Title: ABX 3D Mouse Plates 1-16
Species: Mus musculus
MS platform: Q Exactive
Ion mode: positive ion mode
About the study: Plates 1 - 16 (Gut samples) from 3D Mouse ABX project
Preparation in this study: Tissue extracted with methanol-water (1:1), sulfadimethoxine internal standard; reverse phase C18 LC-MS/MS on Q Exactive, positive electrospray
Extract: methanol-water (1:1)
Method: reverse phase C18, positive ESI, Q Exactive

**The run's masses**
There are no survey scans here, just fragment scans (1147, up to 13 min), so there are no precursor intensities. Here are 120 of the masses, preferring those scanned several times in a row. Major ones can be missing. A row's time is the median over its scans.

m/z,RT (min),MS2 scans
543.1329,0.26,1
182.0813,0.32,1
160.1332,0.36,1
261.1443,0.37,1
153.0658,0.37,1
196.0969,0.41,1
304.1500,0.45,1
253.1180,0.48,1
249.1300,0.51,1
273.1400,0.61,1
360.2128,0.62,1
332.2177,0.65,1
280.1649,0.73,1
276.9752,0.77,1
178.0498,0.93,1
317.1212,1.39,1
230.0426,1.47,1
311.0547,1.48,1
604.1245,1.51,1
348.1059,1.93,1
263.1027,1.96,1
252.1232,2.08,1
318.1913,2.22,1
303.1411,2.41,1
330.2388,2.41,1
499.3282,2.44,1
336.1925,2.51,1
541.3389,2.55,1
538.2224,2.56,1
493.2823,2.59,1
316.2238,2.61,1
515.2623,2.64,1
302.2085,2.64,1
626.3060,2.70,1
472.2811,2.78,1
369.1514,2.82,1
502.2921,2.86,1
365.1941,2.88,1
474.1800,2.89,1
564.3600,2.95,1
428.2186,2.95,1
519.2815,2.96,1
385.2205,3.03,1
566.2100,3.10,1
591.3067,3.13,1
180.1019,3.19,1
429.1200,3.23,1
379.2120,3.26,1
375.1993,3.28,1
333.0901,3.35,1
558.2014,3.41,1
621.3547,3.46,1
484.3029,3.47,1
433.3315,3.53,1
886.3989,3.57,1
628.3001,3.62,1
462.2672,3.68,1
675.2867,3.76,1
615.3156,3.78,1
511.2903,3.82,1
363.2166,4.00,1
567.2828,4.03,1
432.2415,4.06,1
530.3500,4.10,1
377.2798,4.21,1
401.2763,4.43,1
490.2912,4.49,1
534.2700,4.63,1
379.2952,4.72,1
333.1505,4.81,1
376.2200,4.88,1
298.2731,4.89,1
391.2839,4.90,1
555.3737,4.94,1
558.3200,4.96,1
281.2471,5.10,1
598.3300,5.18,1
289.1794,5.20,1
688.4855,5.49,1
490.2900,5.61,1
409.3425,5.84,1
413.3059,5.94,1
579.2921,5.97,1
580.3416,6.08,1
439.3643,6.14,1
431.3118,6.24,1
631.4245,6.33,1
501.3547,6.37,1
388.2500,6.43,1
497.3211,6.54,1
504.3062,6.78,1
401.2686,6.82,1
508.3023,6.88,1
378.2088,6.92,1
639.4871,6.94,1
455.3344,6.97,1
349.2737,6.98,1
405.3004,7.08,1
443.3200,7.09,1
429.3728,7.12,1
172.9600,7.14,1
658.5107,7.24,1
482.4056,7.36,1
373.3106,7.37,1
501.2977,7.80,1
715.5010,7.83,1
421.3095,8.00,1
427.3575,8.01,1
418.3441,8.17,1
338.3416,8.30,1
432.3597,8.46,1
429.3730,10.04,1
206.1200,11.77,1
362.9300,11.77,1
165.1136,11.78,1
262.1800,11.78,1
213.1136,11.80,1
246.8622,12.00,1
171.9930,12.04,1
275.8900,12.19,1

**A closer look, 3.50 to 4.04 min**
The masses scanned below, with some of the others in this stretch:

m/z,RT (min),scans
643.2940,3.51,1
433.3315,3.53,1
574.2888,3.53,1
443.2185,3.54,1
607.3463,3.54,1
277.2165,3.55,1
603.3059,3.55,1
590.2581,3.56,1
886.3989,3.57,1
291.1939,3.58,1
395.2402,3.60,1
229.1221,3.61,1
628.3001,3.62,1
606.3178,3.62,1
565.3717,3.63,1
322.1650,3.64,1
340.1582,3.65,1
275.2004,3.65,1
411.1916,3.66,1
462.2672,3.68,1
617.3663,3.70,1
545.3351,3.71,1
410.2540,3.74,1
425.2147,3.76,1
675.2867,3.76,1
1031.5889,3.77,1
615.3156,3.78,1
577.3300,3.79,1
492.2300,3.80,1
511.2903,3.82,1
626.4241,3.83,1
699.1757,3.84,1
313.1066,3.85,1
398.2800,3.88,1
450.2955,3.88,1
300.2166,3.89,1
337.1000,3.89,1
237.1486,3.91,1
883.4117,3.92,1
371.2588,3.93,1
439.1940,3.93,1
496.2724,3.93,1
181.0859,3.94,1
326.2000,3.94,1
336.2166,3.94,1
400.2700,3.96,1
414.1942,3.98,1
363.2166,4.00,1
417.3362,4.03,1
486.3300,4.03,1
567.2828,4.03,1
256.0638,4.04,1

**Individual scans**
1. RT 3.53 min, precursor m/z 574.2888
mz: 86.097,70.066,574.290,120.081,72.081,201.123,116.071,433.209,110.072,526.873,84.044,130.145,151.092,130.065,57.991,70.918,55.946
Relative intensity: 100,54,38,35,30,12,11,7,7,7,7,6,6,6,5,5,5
Small ions: 130.065 C9H8N+, 120.081 C8H10N+, 116.071 C5H10NO2+, 86.097 C5H12N+, 84.044 C4H6NO+, 72.081 C4H10N+, 70.066 C4H8N+. Often a marker: 120.081 (phenylalanine immonium), 86.097 (leucine or isoleucine immonium), 70.066 (proline immonium); isomers are possible.

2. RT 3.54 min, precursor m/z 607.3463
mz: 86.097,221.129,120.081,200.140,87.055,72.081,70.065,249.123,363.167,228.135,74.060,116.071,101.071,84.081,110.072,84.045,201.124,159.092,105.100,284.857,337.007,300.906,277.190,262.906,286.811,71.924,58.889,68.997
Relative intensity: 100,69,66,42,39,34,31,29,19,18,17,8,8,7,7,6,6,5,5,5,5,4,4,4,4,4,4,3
Small ions: 159.092 C10H11N2+, 120.081 C8H10N+, 116.071 C5H10NO2+, 101.071 C4H9N2O+, 87.055 C3H7N2O+, 86.097 C5H12N+, 84.081 C5H10N+, 84.045 C4H6NO+, 74.060 C3H8NO+, 72.081 C4H10N+, 70.065 C4H8N+. Often a marker: 120.081 (phenylalanine immonium), 86.097 (leucine or isoleucine immonium), 70.065 (proline immonium); isomers are possible.

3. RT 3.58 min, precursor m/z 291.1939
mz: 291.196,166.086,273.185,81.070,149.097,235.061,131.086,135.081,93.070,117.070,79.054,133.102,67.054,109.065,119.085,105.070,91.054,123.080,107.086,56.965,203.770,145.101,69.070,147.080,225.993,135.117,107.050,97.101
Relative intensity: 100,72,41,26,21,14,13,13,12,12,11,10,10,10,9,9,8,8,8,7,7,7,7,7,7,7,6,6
Composition C18H27O3+; not identified further. (p = 1.00).
Peak assignments:
67.054 = C5H7+
69.070 = C5H9+
79.054 = C6H7+
81.070 = C6H9+
91.054 = C7H7+
93.070 = C7H9+
97.101 = C7H13+
105.070 = C8H9+
107.050 = C7H7O+
107.086 = C8H11+
109.065 = C7H9O+
117.070 = C9H9+
119.085 = C9H11+
123.080 = C8H11O+
131.086 = C10H11+
133.102 = C10H13+
135.081 = C9H11O+
135.117 = C10H15+
145.101 = C11H13+
147.080 = C10H11O+
149.097 = C10H13O+
273.185 = C18H25O2+
291.196 = C18H27O3+ precursor

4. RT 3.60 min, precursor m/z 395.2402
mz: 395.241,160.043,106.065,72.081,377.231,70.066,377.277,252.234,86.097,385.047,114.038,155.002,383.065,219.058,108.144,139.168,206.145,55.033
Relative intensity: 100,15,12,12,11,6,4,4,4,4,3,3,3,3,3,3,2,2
Neutral losses: H2O to 377.231. Small ions: 106.065 C7H8N+, 86.097 C5H12N+, 72.081 C4H10N+, 70.066 C4H8N+. Often a marker: 86.097 (leucine or isoleucine immonium), 70.066 (proline immonium); isomers are possible.

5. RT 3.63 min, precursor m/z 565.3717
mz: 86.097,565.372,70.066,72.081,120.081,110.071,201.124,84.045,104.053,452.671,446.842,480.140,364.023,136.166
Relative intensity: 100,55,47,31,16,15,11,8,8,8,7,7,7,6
Small ions: 120.081 C8H10N+, 110.071 C5H8N3+, 86.097 C5H12N+, 84.045 C4H6NO+, 72.081 C4H10N+, 70.066 C4H8N+. Often a marker: 120.081 (phenylalanine immonium), 110.071 (histidine immonium), 86.097 (leucine or isoleucine immonium); isomers are possible.

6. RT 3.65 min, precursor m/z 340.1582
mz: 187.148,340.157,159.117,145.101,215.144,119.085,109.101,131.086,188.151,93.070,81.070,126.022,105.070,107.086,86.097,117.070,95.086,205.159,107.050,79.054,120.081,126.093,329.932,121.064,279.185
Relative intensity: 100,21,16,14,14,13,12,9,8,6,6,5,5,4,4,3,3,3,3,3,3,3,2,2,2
Composition C17H26NO4S+; not identified further. (p = 0.98).
Peak assignments:
81.070 = C6H9+
86.097 = C5H12N+
93.070 = C7H9+
105.070 = C8H9+
107.086 = C8H11+
109.101 = C8H13+
119.085 = C9H11+
126.022 = C2H8NO3S+
131.086 = C10H11+
145.101 = C11H13+
159.117 = C12H15+
187.148 = C14H19+
215.144 = C15H19O+
340.157 = C17H26NO4S+ precursor

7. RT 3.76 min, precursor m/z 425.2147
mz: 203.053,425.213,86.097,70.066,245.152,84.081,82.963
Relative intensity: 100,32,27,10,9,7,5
Small ions: 86.097 C5H12N+, 84.081 C5H10N+, 70.066 C4H8N+. Often a marker: 86.097 (leucine or isoleucine immonium); isomers are possible.

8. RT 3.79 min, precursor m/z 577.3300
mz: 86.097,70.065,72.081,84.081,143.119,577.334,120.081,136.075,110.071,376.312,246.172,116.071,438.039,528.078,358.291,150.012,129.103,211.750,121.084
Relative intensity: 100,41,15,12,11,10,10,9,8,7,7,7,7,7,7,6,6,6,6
Small ions: 143.119 C7H15N2O+, 129.103 C6H13N2O+, 120.081 C8H10N+, 116.071 C5H10NO2+, 110.071 C5H8N3+, 86.097 C5H12N+, 84.081 C5H10N+, 72.081 C4H10N+, 70.065 C4H8N+. Often a marker: 86.097 (leucine or isoleucine immonium), 70.065 (proline immonium); isomers are possible.

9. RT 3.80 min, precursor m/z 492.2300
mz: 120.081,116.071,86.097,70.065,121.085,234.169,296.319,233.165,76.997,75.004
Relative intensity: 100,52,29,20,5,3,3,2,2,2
Small ions: 120.081 C8H10N+, 116.071 C5H10NO2+, 86.097 C5H12N+, 70.065 C4H8N+. Often a marker: 120.081 (phenylalanine immonium), 86.097 (leucine or isoleucine immonium), 70.065 (proline immonium); isomers are possible.

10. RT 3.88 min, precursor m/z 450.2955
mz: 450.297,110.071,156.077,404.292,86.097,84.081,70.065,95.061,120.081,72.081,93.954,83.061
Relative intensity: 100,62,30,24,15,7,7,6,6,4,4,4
Ion formula probably C24H40N3O5+. (p = 0.58).
Peak assignments:
70.065 = C4H8N+
72.081 = C4H10N+
83.061 = C4H7N2+
84.081 = C5H10N+
86.097 = C5H12N+
95.061 = C5H7N2+
110.071 = C5H8N3+
120.081 = C8H10N+
156.077 = C6H10N3O2+
404.292 = C23H38N3O3+
450.297 = C24H40N3O5+ precursor

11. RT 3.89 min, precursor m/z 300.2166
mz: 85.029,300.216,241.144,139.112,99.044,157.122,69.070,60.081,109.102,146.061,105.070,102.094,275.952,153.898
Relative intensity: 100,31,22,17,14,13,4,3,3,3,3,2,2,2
Fragments are those of a acylcarnitine. Mass fits CAR 9:1, C16H29NO4, as [M+H]+.
Peak assignments:
69.070 = C5H9+
85.029 = C4H5O2+
99.044 = C5H7O2+
139.112 = C9H15O+
157.122 = C9H17O2+
241.144 = C13H21O4+
300.216 = C16H30NO4+ precursor

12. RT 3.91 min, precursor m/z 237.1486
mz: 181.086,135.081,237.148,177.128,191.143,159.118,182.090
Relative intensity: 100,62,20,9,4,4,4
Composition C14H21O3+; not identified further. (p = 1.00).
Peak assignments:
135.081 = C9H11O+
177.128 = C12H17O+
181.086 = C10H13O3+
191.143 = C13H19O+
237.148 = C14H21O3+ precursor

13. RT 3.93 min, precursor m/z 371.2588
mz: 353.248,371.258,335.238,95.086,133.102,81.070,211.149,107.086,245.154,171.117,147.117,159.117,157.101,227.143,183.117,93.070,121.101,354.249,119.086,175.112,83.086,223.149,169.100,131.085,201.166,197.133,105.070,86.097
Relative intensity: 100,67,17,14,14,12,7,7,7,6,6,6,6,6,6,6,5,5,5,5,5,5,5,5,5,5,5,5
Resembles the [M+H-2H2O]+ spectrum of cholic acid (CC(CCC(=O)O)C1CCC2C3C(O)CC4CC(O)CCC4(C)C3CC(O)C12C, m/z 373.2737); the precursor differs by -H2. That gives C24H35O3+. The link is tentative.
Peak assignments:
81.070 = C6H9+
83.086 = C6H11+
93.070 = C7H9+
95.086 = C7H11+
105.070 = C8H9+
107.086 = C8H11+
119.086 = C9H11+
121.101 = C9H13+
131.085 = C10H11+
133.102 = C10H13+
147.117 = C11H15+
157.101 = C12H13+
159.117 = C12H15+
169.100 = C13H13+
171.117 = C13H15+
183.117 = C14H15+
197.133 = C15H17+
211.149 = C16H19+
223.149 = C17H19+
227.143 = C16H19O+
245.154 = C16H21O2+
335.238 = C24H31O+
353.248 = C24H33O2+
371.258 = C24H35O3+ precursor

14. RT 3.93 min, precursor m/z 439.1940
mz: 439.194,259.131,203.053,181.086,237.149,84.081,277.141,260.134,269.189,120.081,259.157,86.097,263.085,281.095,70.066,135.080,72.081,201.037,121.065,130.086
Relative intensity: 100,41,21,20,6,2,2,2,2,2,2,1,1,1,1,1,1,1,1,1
Likely formula C20H32O9 ([M+Na]+, ion C20H32NaO9+). (p = 0.96).
Peak assignments:
181.086 = C10H13O3+
203.053 = C6H12NaO6+
237.149 = C14H21O3+
259.131 = C14H20NaO3+
269.189 = C19H25O+
277.141 = C14H22NaO4+
439.194 = C20H32NaO9+ precursor

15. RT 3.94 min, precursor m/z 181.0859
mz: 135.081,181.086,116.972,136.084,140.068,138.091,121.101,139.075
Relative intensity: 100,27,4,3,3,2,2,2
Likely formula C10H12O3 ([M+H]+, ion C10H13O3+). (p = 0.95).
Peak assignments:
135.081 = C9H11O+
181.086 = C10H13O3+ precursor

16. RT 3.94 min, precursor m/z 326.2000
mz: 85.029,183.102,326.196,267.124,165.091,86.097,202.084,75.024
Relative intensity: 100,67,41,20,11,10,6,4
Small ions: 86.097 C5H12N+, 85.029 C4H5O2+.

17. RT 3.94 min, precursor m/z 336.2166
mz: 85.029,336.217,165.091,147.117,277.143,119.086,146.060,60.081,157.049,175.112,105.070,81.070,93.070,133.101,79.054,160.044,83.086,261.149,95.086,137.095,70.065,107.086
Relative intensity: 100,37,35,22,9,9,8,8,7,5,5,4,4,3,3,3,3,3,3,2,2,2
Composition C19H30NO4+; not identified further. (p = 1.00). Class: Fatty Acyls.
Peak assignments:
60.081 = C3H10N+
81.070 = C6H9+
85.029 = C4H5O2+
105.070 = C8H9+
119.086 = C9H11+
146.060 = C9H8NO+
147.117 = C11H15+
157.049 = C7H9O4+
165.091 = C10H13O2+
175.112 = C12H15O+
277.143 = C16H21O4+
336.217 = C19H30NO4+ precursor

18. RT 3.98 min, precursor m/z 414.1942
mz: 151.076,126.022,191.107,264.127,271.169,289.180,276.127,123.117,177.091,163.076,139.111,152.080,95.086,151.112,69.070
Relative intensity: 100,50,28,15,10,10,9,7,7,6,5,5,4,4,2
Likely formula C20H31NO6S ([M+H]+, ion C20H32NO6S+). (p = 0.99). Class: Benzopyrans.
Peak assignments:
123.117 = C9H15+
126.022 = C2H8NO3S+
139.111 = C9H15O+
151.076 = C9H11O2+
163.076 = C10H11O2+
177.091 = C11H13O2+
191.107 = C12H15O2+
264.127 = C11H22NO4S+
271.169 = C18H23O2+
276.127 = C12H22NO4S+
289.180 = C18H25O3+
Ranked candidates for C20H31NO6S [M+H]+:
Cc1c(O)cc2c(c1C)OC(C)(CCCC(C)C(=O)NCCS(=O)(=O)O)CC2 (in silico): 0.21
something else: 0.79

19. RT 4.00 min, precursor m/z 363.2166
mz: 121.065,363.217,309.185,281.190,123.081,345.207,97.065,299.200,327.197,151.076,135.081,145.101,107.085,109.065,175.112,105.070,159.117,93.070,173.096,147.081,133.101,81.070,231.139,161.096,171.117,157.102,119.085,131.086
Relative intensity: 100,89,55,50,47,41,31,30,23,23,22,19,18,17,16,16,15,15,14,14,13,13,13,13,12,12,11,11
Likely formula C21H30O5 ([M+H]+, ion C21H31O5+). (p = 0.99). Class: Steroids and steroid derivatives.
Peak assignments:
81.070 = C6H9+
93.070 = C7H9+
97.065 = C6H9O+
105.070 = C8H9+
107.085 = C8H11+
109.065 = C7H9O+
119.085 = C9H11+
121.065 = C8H9O+
123.081 = C8H11O+
131.086 = C10H11+
133.101 = C10H13+
135.081 = C9H11O+
145.101 = C11H13+
147.081 = C10H11O+
151.076 = C9H11O2+
157.102 = C12H13+
159.117 = C12H15+
161.096 = C11H13O+
171.117 = C13H15+
173.096 = C12H13O+
175.112 = C12H15O+
231.139 = C15H19O2+
281.190 = C20H25O+
299.200 = C20H27O2+
309.185 = C21H25O2+
327.197 = C21H27O3+
345.207 = C21H29O4+
363.217 = C21H31O5+ precursor
Ranked candidates for C21H30O5 [M+H]+:
Hydrocortisone, CC12CCC(=O)C=C1CCC1C2C(O)CC2(C)C1CCC2(O)C(=O)CO: 0.13
6-Hydroxycorticosterone, CC12CCC(=O)C=C1C(O)CC1C2C(O)CC2(C)C(C(=O)CO)CCC12: 0.07
CC12CCC(=O)C=C1CCC1C2C(O)CC2(C=O)C(C(O)CO)CCC12: 0.06
CC12CCC(=O)C=C1CCC1C2C(O)CC2(C)C(C(=O)C(O)O)CCC12: 0.05
something else: 0.69

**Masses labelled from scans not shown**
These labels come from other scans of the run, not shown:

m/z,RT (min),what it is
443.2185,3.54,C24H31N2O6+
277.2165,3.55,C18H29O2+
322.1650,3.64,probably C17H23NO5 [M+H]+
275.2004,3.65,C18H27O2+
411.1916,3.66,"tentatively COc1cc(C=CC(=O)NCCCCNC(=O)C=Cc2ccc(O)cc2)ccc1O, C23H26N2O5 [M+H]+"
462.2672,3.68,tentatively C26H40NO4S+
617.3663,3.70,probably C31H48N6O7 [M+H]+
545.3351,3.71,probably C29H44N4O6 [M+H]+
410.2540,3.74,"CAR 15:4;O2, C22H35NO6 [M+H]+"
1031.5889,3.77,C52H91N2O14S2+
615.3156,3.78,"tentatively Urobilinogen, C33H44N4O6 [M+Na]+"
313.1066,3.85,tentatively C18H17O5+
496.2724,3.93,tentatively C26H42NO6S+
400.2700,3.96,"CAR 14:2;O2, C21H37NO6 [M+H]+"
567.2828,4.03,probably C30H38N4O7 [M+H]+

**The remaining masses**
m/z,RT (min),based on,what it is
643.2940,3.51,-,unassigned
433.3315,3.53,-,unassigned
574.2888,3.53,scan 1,unassigned
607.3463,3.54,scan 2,unassigned
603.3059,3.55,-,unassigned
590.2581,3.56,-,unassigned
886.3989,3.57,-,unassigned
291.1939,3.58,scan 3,C18H27O3+
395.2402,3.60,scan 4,unassigned
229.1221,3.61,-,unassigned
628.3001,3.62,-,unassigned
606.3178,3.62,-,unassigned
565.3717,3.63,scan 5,unassigned
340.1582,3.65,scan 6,C17H26NO4S+
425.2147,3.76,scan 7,unassigned
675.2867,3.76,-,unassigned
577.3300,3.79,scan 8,unassigned
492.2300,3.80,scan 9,unassigned
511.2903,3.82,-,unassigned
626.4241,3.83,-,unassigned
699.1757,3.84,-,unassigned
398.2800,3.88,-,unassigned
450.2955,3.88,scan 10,tentatively C24H40N3O5+
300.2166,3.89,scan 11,"CAR 9:1, C16H29NO4 [M+H]+"
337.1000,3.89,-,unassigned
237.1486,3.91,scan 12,C14H21O3+
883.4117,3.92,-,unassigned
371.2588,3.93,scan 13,C24H35O3+
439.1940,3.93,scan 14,probably C20H32O9 [M+Na]+
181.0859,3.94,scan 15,probably C10H12O3 [M+H]+
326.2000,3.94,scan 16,unassigned
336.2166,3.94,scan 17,C19H30NO4+
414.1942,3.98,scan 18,probably C20H31NO6S [M+H]+
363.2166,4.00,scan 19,probably C21H30O5 [M+H]+
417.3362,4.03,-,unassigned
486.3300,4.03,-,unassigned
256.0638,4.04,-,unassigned